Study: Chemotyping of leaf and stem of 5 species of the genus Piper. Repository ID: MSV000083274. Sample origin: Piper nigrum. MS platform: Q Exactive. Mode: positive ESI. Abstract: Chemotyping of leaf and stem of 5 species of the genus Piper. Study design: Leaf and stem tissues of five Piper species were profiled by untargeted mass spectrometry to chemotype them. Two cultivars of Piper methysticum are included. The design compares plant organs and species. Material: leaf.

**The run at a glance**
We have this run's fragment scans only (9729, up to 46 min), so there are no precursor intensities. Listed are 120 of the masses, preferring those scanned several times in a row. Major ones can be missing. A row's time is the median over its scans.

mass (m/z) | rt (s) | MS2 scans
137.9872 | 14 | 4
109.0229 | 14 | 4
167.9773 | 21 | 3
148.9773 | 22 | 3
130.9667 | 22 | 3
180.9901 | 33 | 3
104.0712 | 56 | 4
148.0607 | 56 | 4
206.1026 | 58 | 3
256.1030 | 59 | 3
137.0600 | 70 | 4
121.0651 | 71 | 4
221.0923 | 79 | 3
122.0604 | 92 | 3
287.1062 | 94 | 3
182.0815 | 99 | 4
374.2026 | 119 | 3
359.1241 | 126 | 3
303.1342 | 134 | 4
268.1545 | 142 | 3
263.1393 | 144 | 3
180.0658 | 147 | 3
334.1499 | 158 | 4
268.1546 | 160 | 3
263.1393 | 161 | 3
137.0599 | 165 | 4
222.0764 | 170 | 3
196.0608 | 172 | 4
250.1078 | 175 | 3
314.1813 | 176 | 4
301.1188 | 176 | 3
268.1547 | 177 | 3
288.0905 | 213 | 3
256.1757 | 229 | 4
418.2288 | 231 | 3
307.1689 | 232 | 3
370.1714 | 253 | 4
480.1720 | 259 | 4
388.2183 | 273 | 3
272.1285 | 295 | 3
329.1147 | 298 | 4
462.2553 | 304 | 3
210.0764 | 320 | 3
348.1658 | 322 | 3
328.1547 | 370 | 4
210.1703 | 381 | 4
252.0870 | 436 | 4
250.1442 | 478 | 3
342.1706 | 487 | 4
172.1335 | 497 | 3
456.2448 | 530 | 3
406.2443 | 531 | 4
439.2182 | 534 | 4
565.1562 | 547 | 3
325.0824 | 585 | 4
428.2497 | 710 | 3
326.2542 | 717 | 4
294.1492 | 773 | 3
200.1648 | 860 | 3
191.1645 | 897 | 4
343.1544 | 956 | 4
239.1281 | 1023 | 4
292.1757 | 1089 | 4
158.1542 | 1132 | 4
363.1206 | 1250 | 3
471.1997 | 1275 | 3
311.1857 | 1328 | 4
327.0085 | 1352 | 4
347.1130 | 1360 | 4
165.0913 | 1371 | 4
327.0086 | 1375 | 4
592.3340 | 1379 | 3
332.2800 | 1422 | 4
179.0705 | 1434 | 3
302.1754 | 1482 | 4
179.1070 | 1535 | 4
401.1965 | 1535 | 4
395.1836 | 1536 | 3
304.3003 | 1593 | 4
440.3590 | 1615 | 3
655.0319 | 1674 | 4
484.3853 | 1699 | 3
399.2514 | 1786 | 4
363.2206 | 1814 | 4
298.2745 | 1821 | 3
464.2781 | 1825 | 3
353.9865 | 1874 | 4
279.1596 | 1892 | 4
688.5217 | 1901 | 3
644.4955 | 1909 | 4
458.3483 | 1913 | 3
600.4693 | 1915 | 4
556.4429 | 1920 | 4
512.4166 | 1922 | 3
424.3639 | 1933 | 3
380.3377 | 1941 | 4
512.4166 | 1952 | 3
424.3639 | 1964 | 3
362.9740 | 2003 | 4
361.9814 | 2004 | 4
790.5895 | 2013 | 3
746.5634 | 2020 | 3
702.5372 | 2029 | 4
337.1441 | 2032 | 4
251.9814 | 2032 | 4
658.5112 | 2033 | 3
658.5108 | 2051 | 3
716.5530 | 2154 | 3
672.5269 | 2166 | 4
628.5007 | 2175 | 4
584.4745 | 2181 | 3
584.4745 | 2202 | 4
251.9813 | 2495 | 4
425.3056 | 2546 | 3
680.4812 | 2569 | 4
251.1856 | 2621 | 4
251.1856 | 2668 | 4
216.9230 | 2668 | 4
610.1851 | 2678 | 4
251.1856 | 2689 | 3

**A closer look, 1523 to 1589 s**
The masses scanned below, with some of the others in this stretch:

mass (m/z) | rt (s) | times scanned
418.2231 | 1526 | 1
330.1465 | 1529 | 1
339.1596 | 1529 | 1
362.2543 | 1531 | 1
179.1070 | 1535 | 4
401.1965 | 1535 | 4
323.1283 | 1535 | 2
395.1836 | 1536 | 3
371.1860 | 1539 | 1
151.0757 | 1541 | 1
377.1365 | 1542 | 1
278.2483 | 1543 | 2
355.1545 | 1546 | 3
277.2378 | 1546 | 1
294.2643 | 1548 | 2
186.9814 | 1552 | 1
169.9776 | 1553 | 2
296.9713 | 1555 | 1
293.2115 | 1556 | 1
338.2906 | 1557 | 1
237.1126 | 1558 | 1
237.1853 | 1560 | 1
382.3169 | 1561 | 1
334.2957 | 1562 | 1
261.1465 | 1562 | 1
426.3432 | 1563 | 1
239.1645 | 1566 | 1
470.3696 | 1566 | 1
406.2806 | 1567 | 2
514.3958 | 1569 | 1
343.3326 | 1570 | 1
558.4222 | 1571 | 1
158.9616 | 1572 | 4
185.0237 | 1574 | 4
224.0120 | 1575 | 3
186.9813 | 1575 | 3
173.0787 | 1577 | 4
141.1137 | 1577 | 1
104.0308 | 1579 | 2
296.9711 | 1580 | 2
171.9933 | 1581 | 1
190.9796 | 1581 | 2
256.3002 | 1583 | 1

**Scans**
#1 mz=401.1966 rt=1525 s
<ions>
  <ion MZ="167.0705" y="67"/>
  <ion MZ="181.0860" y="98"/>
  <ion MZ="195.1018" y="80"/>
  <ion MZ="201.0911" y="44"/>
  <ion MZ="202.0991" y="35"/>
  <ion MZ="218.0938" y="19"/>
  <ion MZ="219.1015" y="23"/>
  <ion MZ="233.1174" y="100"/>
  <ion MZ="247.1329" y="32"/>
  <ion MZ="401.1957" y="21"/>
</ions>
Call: The ion is C23H29O6+. Confidence 1.00.
Assigned peaks:
  401.1957: C23H29O6+ (precursor)
  247.1329: C15H19O3+
  233.1174: C14H17O3+
  219.1015: C13H15O3+
  218.0938: C13H14O3+•
  202.0991: C13H14O2+•
  201.0911: C13H13O2+
  195.1018: C11H15O3+
  181.0860: C10H13O3+
  167.0705: C9H11O3+

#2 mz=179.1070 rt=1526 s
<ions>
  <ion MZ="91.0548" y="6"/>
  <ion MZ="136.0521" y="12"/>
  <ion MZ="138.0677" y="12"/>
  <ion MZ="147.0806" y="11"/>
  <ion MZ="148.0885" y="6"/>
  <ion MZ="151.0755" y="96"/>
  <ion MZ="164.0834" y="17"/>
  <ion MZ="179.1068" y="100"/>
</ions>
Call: The ion is C11H15O2+. May be an in-source fragment. Confidence 1.00.
Assigned peaks:
  179.1068: C11H15O2+ (precursor)
  164.0834: C10H12O2+•
  151.0755: C9H11O2+ loss of C2H4
  147.0806: C10H11O+ loss of CH4O
  138.0677: C8H10O2+•
  136.0521: C8H8O2+•
  91.0548: C7H7+ loss of C4H8O2

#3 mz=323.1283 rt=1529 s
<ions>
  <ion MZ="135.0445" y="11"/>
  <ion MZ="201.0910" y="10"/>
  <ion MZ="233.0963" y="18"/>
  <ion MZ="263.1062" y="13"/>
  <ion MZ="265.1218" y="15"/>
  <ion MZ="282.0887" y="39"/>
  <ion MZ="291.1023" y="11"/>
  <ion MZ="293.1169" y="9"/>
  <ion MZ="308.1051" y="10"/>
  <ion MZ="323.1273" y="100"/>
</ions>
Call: The ion is C20H19O4+. May be an in-source fragment. Confidence 1.00.
Assigned peaks:
  323.1273: C20H19O4+ (precursor)
  308.1051: C19H16O4+•
  293.1169: C19H17O3+ loss of CH2O
  291.1023: C19H15O3+ loss of CH4O
  282.0887: C17H14O4+•
  233.0963: C17H13O+ loss of C3H6O3
  201.0910: C13H13O2+
  135.0445: C8H7O2+

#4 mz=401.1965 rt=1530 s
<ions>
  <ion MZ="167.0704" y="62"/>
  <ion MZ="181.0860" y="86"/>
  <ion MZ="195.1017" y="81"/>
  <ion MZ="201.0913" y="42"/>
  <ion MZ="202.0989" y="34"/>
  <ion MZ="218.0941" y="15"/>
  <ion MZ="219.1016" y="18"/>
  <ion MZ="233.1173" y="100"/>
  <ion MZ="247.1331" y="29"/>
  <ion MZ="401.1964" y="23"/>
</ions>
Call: The ion is C23H29O6+. Confidence 1.00.
Assigned peaks:
  401.1964: C23H29O6+ (precursor)
  247.1331: C15H19O3+
  233.1173: C14H17O3+
  219.1016: C13H15O3+
  218.0941: C13H14O3+•
  202.0989: C13H14O2+•
  201.0913: C13H13O2+
  195.1017: C11H15O3+
  181.0860: C10H13O3+
  167.0704: C9H11O3+

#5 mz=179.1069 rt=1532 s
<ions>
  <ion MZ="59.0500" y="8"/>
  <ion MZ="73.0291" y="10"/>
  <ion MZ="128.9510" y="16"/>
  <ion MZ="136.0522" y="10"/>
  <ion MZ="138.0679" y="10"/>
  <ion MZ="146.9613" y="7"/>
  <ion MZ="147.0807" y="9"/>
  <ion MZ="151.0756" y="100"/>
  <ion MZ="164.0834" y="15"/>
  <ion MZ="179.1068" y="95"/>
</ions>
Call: The ion is C11H15O2+. May be an in-source fragment. Confidence 1.00.
Assigned peaks:
  179.1068: C11H15O2+ (precursor)
  164.0834: C10H12O2+•
  151.0756: C9H11O2+ loss of C2H4
  147.0807: C10H11O+ loss of CH4O
  138.0679: C8H10O2+•
  136.0522: C8H8O2+•
  73.0291: C3H5O2+
  59.0500: C3H7O+

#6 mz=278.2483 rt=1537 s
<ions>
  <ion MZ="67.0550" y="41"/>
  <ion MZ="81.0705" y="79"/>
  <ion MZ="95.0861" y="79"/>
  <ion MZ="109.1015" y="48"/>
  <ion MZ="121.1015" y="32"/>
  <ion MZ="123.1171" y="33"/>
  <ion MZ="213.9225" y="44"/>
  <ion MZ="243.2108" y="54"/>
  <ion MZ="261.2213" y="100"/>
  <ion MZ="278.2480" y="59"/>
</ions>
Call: Probably FA 18:3 amide, C18H31NO, as [M+H]+. Confidence 0.76.
Assigned peaks:
  278.2480: C18H32NO+ (precursor)
  261.2213: C18H29O+ loss of NH3
  243.2108: C18H27+ loss of H2O + NH3
  123.1171: C9H15+
  121.1015: C9H13+
  109.1015: C8H13+
  95.0861: C7H11+
  81.0705: C6H9+
  67.0550: C5H7+

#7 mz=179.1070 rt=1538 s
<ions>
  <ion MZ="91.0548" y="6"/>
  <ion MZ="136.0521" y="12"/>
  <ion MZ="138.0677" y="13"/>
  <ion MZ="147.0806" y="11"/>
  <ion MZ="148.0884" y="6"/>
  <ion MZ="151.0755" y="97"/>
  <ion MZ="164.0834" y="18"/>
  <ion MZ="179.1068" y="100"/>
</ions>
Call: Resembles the [M+H-H2O]+ spectrum of 1-(3,4-dimethoxyphenyl)-2-methylpropan-2-ol (COc1ccc(CC(C)(C)O)cc1OC, m/z 193.1223); the precursor differs by -CH2. 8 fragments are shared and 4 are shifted. That gives C11H15O2+. Treat the relationship as a lead only.
Assigned peaks:
  179.1068: C11H15O2+ (precursor)
  164.0834: C10H12O2+•
  151.0755: C9H11O2+ loss of C2H4
  147.0806: C10H11O+ loss of CH4O
  138.0677: C8H10O2+•
  136.0521: C8H8O2+•
  91.0548: C7H7+ loss of C4H8O2

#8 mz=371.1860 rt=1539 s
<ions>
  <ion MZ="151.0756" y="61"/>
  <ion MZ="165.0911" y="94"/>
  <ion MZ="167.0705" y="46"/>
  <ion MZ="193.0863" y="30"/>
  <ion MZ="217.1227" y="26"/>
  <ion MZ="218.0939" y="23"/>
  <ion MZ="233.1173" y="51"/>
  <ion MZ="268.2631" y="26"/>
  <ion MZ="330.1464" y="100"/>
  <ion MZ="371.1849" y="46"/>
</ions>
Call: The ion is C22H27O5+. Confidence 1.00.
Assigned peaks:
  371.1849: C22H27O5+ (precursor)
  330.1464: C19H22O5+•
  233.1173: C14H17O3+
  218.0939: C13H14O3+•
  217.1227: C14H17O2+
  193.0863: C11H13O3+
  167.0705: C9H11O3+
  165.0911: C10H13O2+
  151.0756: C9H11O2+

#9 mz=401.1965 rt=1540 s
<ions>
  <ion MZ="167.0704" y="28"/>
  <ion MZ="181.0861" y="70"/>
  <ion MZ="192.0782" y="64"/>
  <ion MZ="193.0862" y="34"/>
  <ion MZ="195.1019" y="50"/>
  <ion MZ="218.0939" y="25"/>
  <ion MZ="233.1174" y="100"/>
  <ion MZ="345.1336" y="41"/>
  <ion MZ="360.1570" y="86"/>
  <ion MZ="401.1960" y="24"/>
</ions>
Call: The ion is C23H29O6+. Confidence 1.00.
Assigned peaks:
  401.1960: C23H29O6+ (precursor)
  360.1570: C20H24O6+•
  345.1336: C19H21O6+ loss of C4H8
  233.1174: C14H17O3+
  218.0939: C13H14O3+•
  195.1019: C11H15O3+
  193.0862: C11H13O3+
  192.0782: C11H12O3+•
  181.0861: C10H13O3+
  167.0704: C9H11O3+

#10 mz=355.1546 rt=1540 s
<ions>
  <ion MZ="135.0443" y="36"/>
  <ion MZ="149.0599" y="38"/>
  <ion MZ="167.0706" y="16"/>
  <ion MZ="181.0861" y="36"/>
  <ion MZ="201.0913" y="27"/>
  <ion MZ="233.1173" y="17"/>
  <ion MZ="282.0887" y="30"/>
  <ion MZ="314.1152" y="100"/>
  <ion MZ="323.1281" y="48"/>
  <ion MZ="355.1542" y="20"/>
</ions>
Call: The ion is C21H23O5+. Confidence 1.00.
Assigned peaks:
  355.1542: C21H23O5+ (precursor)
  323.1281: C20H19O4+ loss of CH4O
  314.1152: C18H18O5+•
  282.0887: C17H14O4+•
  233.1173: C14H17O3+
  201.0913: C13H13O2+
  181.0861: C10H13O3+
  167.0706: C9H11O3+
  149.0599: C9H9O2+
  135.0443: C8H7O2+

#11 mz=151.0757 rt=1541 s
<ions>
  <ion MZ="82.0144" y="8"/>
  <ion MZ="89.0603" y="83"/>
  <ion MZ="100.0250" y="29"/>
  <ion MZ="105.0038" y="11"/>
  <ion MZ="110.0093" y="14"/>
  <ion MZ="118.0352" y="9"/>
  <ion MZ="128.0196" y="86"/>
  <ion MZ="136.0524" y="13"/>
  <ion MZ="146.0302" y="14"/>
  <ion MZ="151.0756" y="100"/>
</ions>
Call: The ion is C9H11O2+. May be an in-source fragment.

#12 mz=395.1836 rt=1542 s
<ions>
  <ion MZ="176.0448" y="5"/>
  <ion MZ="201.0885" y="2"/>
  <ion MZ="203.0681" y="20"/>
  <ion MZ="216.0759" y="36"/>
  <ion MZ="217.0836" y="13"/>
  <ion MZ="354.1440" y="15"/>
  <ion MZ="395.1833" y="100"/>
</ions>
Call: Tentatively C=CCc1cc(OC)c(OC(C)Cc2ccc(OC)c(OC)c2)c(OC)c1 (C22H28O5, [M+Na]+). Confidence 0.55.
Assigned peaks:
  395.1833: C22H28NaO5+ (precursor)
  354.1440: C19H23NaO5+•
  217.0836: C11H14NaO3+
  216.0759: C11H13NaO3+•
  203.0681: C10H12NaO3+
  201.0885: C11H14NaO2+
  176.0448: C8H9NaO3+•
Structure candidates for C22H28O5 [M+Na]+, most likely first:
  C=CCc1cc(OC)c(OC(C)Cc2ccc(OC)c(OC)c2)c(OC)c1: 0.55
  something else: 0.45

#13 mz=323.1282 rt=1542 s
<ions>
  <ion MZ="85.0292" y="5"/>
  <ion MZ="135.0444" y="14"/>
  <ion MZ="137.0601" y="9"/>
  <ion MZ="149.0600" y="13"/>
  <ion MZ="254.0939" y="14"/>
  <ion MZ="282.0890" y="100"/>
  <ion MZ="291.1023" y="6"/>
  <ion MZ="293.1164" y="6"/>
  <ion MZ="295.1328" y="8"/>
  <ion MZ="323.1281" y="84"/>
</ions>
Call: The ion is C20H19O4+. Confidence 1.00.
Assigned peaks:
  323.1281: C20H19O4+ (precursor)
  295.1328: C19H19O3+ loss of CO
  291.1023: C19H15O3+ loss of CH4O
  282.0890: C17H14O4+•
  254.0939: C16H14O3+•
  149.0600: C9H9O2+
  137.0601: C8H9O2+
  135.0444: C8H7O2+
  85.0292: C4H5O2+

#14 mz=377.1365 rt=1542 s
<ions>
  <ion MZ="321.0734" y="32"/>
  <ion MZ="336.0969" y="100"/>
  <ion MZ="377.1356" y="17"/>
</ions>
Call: Likely formula C21H22O5 ([M+Na]+, ion C21H22NaO5+). Confidence 0.75.
Assigned peaks:
  377.1356: C21H22NaO5+ (precursor)
  336.0969: C18H17NaO5+•
  321.0734: C17H14NaO5+ loss of C4H8

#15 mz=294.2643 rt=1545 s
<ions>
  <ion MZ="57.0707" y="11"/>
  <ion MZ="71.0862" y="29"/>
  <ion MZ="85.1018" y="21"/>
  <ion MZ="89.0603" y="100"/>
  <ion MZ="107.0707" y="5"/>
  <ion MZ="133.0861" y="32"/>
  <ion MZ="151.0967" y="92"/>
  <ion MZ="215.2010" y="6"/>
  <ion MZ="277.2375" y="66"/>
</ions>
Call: Likely formula C15H32O4 ([M+NH4]+, ion C15H36NO4+). Confidence 0.98. Class: Organooxygen compounds.
Assigned peaks:
  277.2375: C15H33O4+ loss of NH3
  215.2010: C13H27O2+
  151.0967: C6H15O4+
  107.0707: C4H11O3+
  85.1018: C6H13+
  71.0862: C5H11+
  57.0707: C4H9+
Structure candidates for C15H32O4 [M+NH4]+, most likely first:
  2-[2-(2-nonoxyethoxy)ethoxy]ethanol, CCCCCCCCCOCCOCCOCCO: 0.43
  2-[2-[2-(6-methyloctoxy)ethoxy]ethoxy]ethanol, CCC(C)CCCCCOCCOCCOCCO: 0.03
  something else: 0.54

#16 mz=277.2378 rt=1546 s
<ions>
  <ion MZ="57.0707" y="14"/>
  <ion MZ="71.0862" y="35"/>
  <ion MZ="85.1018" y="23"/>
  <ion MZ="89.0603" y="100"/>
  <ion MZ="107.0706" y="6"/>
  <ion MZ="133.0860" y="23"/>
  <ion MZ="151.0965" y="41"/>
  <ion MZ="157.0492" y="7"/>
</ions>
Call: Comes out with scan 15, and the two masses fit one molecule, C15H32O4, as [M+NH4]+ there and [M+H]+ here. Tentatively 2-[2-(2-nonoxyethoxy)ethoxy]ethanol, CCCCCCCCCOCCOCCOCCO (C15H32O4, [M+H]+). Confidence 0.64.
Assigned peaks:
  151.0965: C6H15O4+
  107.0706: C4H11O3+
  85.1018: C6H13+
  71.0862: C5H11+
  57.0707: C4H9+
Structure candidates for C15H32O4 [M+H]+, most likely first:
  2-[2-(2-nonoxyethoxy)ethoxy]ethanol, CCCCCCCCCOCCOCCOCCO: 0.64
  something else: 0.36

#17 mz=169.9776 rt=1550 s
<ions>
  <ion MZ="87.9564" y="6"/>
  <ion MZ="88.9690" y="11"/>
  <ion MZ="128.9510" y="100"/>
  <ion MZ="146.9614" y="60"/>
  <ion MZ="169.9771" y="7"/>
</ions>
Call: Reads as inorganic or metal-containing ion. Confidence 0.80.

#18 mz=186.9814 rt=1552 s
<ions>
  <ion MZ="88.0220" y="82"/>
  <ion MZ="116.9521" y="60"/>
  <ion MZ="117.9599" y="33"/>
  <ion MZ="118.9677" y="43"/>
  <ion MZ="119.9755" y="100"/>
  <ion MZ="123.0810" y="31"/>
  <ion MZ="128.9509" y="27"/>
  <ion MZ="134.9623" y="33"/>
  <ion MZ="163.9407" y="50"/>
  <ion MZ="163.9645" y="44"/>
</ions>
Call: Reads as inorganic or metal-containing ion. Confidence 0.80.

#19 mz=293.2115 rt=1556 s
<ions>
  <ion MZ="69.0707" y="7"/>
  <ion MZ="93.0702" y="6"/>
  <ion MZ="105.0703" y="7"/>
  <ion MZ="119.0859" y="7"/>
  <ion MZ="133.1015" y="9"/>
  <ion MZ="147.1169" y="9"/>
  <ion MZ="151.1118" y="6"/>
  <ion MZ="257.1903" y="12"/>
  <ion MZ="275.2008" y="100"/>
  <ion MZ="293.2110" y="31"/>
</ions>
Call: The ion is C18H29O3+. Confidence 1.00.
Assigned peaks:
  293.2110: C18H29O3+ (precursor)
  275.2008: C18H27O2+ loss of H2O
  257.1903: C18H25O+ loss of 2 H2O
  151.1118: C10H15O+
  147.1169: C11H15+
  133.1015: C10H13+
  119.0859: C9H11+
  105.0703: C8H9+
  93.0702: C7H9+
  69.0707: C5H9+

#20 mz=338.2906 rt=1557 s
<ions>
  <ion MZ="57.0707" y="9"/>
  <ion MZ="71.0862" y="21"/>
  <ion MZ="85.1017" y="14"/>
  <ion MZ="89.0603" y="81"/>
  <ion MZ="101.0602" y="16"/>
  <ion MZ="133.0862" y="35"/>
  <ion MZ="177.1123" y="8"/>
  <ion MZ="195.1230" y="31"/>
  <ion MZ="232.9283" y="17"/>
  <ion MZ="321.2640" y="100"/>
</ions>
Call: Likely formula C17H36O5 ([M+NH4]+, ion C17H40NO5+). Confidence 0.96.
Assigned peaks:
  321.2640: C17H37O5+ loss of NH3
  195.1230: C8H19O5+
  101.0602: C5H9O2+
  85.1017: C6H13+
  71.0862: C5H11+
  57.0707: C4H9+
Structure candidates for C17H36O5 [M+NH4]+, most likely first:
  2-[2-[2-(2-nonoxyethoxy)ethoxy]ethoxy]ethanol, CCCCCCCCCOCCOCCOCCOCCO: 0.29
  2-[2-[2-[2-(7-methyloctoxy)ethoxy]ethoxy]ethoxy]ethanol, CC(C)CCCCCCOCCOCCOCCOCCO: 0.18
  2-[2-[2-[2-(6-methyloctoxy)ethoxy]ethoxy]ethoxy]ethanol, CCC(C)CCCCCOCCOCCOCCOCCO: 0.09
  something else: 0.44

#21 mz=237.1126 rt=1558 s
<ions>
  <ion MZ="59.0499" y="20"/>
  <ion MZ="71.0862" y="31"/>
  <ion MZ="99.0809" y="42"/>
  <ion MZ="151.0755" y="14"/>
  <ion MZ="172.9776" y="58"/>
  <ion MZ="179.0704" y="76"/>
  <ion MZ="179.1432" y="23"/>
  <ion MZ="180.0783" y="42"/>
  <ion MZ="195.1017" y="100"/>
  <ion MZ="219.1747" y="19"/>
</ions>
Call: Likely formula C13H16O4 ([M+H]+, ion C13H17O4+). Confidence 0.84.
Assigned peaks:
  195.1017: C11H15O3+ loss of C2H2O
  180.0783: C10H12O3+•
  179.0704: C10H11O3+ loss of C3H6O
  151.0755: C9H11O2+ loss of C4H6O2
  99.0809: C6H11O+
  71.0862: C5H11+
  59.0499: C3H7O+

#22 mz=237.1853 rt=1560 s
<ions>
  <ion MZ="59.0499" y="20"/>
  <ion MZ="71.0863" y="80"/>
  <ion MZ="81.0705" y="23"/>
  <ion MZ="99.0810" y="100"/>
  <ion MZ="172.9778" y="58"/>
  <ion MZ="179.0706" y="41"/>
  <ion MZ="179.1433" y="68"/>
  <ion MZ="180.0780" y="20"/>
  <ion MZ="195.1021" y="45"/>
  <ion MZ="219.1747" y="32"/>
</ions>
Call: The ion is C15H25O2+. Confidence 1.00.
Assigned peaks:
  219.1747: C15H23O+ loss of H2O
  179.1433: C12H19O+ loss of C3H6O
  99.0810: C6H11O+
  81.0705: C6H9+
  71.0863: C5H11+
  59.0499: C3H7O+

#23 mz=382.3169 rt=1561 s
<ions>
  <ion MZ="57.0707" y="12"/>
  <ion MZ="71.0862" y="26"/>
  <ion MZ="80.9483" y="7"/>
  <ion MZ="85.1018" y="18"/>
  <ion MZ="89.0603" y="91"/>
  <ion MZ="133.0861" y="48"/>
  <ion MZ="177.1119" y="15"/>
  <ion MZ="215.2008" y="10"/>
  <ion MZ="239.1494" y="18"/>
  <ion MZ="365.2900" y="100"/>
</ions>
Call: Tentatively 3,6,9,12,15-Pentaoxatetracosan-1-ol, CCCCCCCCCOCCOCCOCCOCCOCCO or a related isomer (C19H40O6, [M+NH4]+). Confidence 0.50.
Assigned peaks:
  365.2900: C19H41O6+ loss of NH3
  239.1494: C10H23O6+
  177.1119: C8H17O4+
  133.0861: C6H13O3+
  89.0603: C4H9O2+
  85.1018: C6H13+
  71.0862: C5H11+
  57.0707: C4H9+
Structure candidates for C19H40O6 [M+NH4]+, most likely first:
  3,6,9,12,15-Pentaoxatetracosan-1-ol, CCCCCCCCCOCCOCCOCCOCCOCCO: 0.31
  CC(C)CCCCCCOCCOCCOCCOCCOCCO: 0.06
  CCC(C)CCCCCOCCOCCOCCOCCOCCO: 0.05
  something else: 0.58

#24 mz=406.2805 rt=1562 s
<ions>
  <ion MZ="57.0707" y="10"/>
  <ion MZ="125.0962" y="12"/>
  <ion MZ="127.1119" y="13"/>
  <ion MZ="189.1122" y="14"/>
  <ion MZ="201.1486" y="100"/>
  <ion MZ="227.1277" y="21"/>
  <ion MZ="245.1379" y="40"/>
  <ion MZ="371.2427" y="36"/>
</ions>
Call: Ion formula probably C20H40NO7+.
Assigned peaks:
  371.2427: C20H35O6+ loss of H2O + NH3
  245.1379: C12H21O5+
  201.1486: C11H21O3+
  189.1122: C9H17O4+
  127.1119: C8H15O+
  125.0962: C8H13O+
  57.0707: C4H9+

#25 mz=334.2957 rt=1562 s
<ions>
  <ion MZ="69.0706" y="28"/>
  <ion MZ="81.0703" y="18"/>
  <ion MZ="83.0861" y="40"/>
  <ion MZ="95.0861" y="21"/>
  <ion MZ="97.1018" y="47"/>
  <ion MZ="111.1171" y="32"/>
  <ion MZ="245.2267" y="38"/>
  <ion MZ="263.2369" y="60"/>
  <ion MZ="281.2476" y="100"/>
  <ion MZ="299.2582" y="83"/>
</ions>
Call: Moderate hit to 9,10-Dihydroxystearic acid, CCCCCCCCC(O)C(O)CCCCCCCC(=O)O; C18H36O4 as [M+NH4]+. The formula is firmer than the structure. The spectrum does not place double bonds or branches.
Assigned peaks:
  299.2582: C18H35O3+ loss of H2O + NH3
  281.2476: C18H33O2+ loss of 2 H2O + NH3
  263.2369: C18H31O+
  245.2267: C18H29+
  97.1018: C7H13+
  95.0861: C7H11+
  83.0861: C6H11+
  81.0703: C6H9+
  69.0706: C5H9+

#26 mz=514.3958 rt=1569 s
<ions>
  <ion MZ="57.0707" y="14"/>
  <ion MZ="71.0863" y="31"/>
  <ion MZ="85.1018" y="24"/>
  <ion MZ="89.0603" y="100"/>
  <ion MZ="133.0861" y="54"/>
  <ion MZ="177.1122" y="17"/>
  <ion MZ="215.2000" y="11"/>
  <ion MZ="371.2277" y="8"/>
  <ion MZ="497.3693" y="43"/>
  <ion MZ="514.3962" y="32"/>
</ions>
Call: Likely formula C25H52O9 ([M+NH4]+, ion C25H56NO9+). Confidence 0.93.
Assigned peaks:
  514.3962: C25H56NO9+ (precursor)
  497.3693: C25H53O9+ loss of NH3
  371.2277: C16H35O9+
  215.2000: C13H27O2+
  177.1122: C8H17O4+
  133.0861: C6H13O3+
  89.0603: C4H9O2+
  85.1018: C6H13+
  71.0863: C5H11+
  57.0707: C4H9+
Structure candidates for C25H52O9 [M+NH4]+, most likely first:
  CCCCCCCCCOCCOCCOCCOCCOCCOCCOCCOCCO: 0.46
  CC(C)CCCCCCOCCOCCOCCOCCOCCOCCOCCOCCO (in silico): 0.03
  something else: 0.51

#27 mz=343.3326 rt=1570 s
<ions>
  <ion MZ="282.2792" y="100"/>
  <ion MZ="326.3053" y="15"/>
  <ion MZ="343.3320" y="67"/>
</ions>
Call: Likely formula C20H42N2O2 ([M+H]+, ion C20H43N2O2+). Confidence 0.99.
Assigned peaks:
  343.3320: C20H43N2O2+ (precursor)
  326.3053: C20H40NO2+ loss of NH3
  282.2792: C18H36NO+ loss of C2H7NO
Structure candidates for C20H42N2O2 [M+H]+, most likely first:
  N-[2-(2-hydroxyethylamino)ethyl]hexadecanamide, CCCCCCCCCCCCCCCC(=O)NCCNCCO: 0.16
  CCCCCCCCCCCCCCCC(=O)N(CCN)CCO (in silico): 0.06
  something else: 0.78

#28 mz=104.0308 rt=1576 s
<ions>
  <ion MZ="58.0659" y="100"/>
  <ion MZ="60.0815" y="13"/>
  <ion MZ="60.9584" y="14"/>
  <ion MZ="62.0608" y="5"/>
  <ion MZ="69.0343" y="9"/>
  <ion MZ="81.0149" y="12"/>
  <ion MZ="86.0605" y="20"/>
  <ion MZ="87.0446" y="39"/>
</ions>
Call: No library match. No formula scored well.

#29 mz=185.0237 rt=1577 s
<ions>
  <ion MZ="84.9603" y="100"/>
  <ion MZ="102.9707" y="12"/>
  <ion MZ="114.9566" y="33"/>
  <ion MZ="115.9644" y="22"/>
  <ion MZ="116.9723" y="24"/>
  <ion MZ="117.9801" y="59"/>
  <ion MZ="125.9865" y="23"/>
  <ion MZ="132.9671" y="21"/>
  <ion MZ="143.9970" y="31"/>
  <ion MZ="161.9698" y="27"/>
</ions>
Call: Reads as inorganic or metal-containing ion. Confidence 0.80.

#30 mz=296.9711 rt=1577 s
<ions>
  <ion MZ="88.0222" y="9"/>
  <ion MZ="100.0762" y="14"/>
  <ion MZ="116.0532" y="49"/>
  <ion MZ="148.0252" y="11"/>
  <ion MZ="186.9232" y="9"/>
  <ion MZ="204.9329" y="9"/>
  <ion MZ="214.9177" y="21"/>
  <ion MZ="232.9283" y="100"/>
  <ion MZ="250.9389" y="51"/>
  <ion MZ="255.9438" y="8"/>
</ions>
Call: Reads as inorganic or metal-containing ion. This scan alone may not settle the call. Confidence 0.78.

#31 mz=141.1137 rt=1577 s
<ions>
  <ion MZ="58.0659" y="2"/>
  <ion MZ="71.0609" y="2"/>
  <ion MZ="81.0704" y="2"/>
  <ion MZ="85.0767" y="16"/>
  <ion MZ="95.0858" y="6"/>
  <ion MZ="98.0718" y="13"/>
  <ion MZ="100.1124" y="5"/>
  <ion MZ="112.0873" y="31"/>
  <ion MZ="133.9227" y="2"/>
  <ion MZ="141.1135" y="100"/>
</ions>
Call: Likely formula C6H12N4 ([M+H]+, ion C6H13N4+). Confidence 0.96.
Assigned peaks:
  141.1135: C6H13N4+ (precursor)
  112.0873: C5H10N3+ loss of CH3N
  98.0718: C4H8N3+ loss of C2H5N
  85.0767: C4H9N2+ loss of C2H4N2
  71.0609: C3H7N2+ loss of C3H6N2
  58.0659: C3H8N+ loss of C3H5N3

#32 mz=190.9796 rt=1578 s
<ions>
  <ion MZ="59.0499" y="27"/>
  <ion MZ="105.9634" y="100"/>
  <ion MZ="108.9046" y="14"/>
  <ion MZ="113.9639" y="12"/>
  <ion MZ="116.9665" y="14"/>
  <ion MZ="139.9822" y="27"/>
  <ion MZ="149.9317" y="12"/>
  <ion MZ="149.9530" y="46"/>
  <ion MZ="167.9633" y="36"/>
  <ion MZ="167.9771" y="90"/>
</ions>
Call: Reads as inorganic or metal-containing ion. Confidence 0.80.

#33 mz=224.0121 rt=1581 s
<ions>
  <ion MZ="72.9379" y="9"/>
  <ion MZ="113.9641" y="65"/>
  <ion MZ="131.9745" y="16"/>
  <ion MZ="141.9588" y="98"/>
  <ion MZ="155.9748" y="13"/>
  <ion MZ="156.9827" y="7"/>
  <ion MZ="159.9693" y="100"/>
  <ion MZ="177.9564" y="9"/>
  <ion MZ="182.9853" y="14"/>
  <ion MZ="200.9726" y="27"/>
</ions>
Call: Reads as inorganic or metal-containing ion. Confidence 0.80.

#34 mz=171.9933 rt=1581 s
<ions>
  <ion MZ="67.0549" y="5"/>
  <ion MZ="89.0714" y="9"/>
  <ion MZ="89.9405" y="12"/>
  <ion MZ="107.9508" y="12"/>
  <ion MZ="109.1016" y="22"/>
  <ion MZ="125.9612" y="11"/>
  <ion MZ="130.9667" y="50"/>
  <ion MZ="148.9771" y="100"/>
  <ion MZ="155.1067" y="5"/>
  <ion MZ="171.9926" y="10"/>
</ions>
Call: Likely iron adduct ion: FeC4H8N2O2+. Confidence 0.95.

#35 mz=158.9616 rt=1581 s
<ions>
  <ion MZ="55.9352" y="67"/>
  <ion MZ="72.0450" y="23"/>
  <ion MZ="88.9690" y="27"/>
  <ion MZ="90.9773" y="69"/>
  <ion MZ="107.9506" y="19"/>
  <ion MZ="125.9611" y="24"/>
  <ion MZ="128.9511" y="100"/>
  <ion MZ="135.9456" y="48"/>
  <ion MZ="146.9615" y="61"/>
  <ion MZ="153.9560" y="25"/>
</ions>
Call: Reads as salt cluster ion. Confidence 0.80.

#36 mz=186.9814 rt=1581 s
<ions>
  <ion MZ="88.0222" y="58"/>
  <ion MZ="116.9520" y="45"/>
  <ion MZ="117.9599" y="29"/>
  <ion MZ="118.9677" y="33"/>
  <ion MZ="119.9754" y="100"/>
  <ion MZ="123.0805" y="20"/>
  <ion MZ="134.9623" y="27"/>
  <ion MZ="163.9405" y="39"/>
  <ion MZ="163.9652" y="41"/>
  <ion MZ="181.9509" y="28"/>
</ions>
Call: Reads as inorganic or metal-containing ion. Confidence 0.80.

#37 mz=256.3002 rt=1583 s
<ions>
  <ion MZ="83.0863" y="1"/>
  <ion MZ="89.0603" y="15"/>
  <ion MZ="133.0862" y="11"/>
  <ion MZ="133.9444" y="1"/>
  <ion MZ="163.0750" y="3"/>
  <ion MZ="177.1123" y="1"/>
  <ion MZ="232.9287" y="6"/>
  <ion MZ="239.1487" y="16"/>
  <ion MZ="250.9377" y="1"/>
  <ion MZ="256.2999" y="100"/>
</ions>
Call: Ion formula probably C17H38N+. This spectrum alone may not be enough to confirm it.

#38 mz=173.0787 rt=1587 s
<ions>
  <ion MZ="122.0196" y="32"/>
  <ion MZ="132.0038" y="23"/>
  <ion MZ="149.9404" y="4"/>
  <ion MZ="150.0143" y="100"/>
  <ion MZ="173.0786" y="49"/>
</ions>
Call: The ion is C6H14NaO4+. This ion alone may not settle the call. Much of the strong signal is not assigned to this ion.

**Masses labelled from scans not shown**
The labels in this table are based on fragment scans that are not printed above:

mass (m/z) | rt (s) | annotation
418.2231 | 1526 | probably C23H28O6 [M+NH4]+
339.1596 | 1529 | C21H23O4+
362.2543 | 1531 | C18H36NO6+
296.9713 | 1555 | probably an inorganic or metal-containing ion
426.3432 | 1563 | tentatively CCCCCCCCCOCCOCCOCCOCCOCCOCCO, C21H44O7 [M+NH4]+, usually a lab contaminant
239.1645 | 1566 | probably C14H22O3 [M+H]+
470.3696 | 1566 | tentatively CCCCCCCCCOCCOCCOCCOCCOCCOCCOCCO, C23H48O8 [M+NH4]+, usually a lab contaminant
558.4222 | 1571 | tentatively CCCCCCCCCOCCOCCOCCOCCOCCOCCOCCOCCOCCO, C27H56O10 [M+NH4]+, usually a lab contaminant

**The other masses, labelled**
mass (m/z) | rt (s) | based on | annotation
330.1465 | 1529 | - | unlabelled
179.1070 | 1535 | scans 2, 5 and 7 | C11H15O2+
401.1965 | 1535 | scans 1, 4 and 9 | C23H29O6+
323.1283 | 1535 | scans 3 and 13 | C20H19O4+
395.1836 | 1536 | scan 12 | tentatively C=CCc1cc(OC)c(OC(C)Cc2ccc(OC)c(OC)c2)c(OC)c1, C22H28O5 [M+Na]+
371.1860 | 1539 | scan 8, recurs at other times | C22H27O5+ (perhaps background, or a peak's tail)
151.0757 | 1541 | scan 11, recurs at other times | probably C9H11O2+ (perhaps background, or a peak's tail)
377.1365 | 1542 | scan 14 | probably C21H22O5 [M+Na]+
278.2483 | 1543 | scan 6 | likely FA 18:3 amide, C18H31NO [M+H]+
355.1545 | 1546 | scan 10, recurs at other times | C21H23O5+ (perhaps background, or a peak's tail)
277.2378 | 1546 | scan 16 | tentatively 2-[2-(2-nonoxyethoxy)ethoxy]ethanol, C15H32O4 [M+H]+, usually a lab contaminant
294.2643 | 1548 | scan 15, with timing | probably [M+NH4]+ of the molecule that gives 277.2378 (tentatively 2-[2-(2-nonoxyethoxy)ethoxy]ethanol), usually a lab contaminant
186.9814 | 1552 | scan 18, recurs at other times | probably an inorganic or metal-containing ion (perhaps background, or a peak's tail)
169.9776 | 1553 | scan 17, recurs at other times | probably an inorganic or metal-containing ion (perhaps background, or a peak's tail)
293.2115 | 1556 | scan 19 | C18H29O3+
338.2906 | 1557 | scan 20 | probably C17H36O5 [M+NH4]+, in a PEG-type series, so probably a contaminant
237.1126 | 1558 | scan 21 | probably C13H16O4 [M+H]+
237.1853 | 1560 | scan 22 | C15H25O2+
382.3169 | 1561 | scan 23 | tentatively 3,6,9,12,15-Pentaoxatetracosan-1-ol or an isomer, C19H40O6 [M+NH4]+, usually a lab contaminant
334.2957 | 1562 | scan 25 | tentatively 9,10-Dihydroxystearic acid or an isomer, C18H36O4 [M+NH4]+
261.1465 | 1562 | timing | probably [M+Na]+ of the molecule that gives 239.1645 (C14H22O3)
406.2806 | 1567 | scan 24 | tentatively C20H40NO7+
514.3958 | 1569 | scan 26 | probably C25H52O9 [M+NH4]+, in a PEG-type series, so probably a contaminant
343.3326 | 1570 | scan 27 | probably C20H42N2O2 [M+H]+
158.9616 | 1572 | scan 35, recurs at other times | probably a salt cluster ion (perhaps background, or a peak's tail)
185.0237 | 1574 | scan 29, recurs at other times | probably an inorganic or metal-containing ion (perhaps background, or a peak's tail)
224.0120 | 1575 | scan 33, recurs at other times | probably an inorganic or metal-containing ion (perhaps background, or a peak's tail)
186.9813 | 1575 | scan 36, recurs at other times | probably an inorganic or metal-containing ion (perhaps background, or a peak's tail)
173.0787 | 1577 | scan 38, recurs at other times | probably C6H14NaO4+ (the spectrum may be mixed) (perhaps background, or a peak's tail)
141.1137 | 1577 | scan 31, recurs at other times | probably C6H12N4 [M+H]+ (perhaps background, or a peak's tail)
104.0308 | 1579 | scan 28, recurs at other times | unlabelled (perhaps background, or a peak's tail)
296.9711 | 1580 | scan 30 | probably an inorganic or metal-containing ion
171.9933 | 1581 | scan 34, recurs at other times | probably an iron adduct ion (perhaps background, or a peak's tail)
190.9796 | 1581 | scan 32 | probably an inorganic or metal-containing ion
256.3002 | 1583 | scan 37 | tentatively C17H38N+

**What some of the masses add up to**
- At 1546 s, 2 masses probably come from one molecule, tentatively 2-[2-(2-nonoxyethoxy)ethoxy]ethanol (C15H32O4), usually a lab contaminant: 277.2378 [M+H]+ and 294.2643 [M+NH4]+.
- At 1566 s, 2 masses probably come from one molecule, C14H22O3: 239.1645 [M+H]+ and 261.1465 [M+Na]+.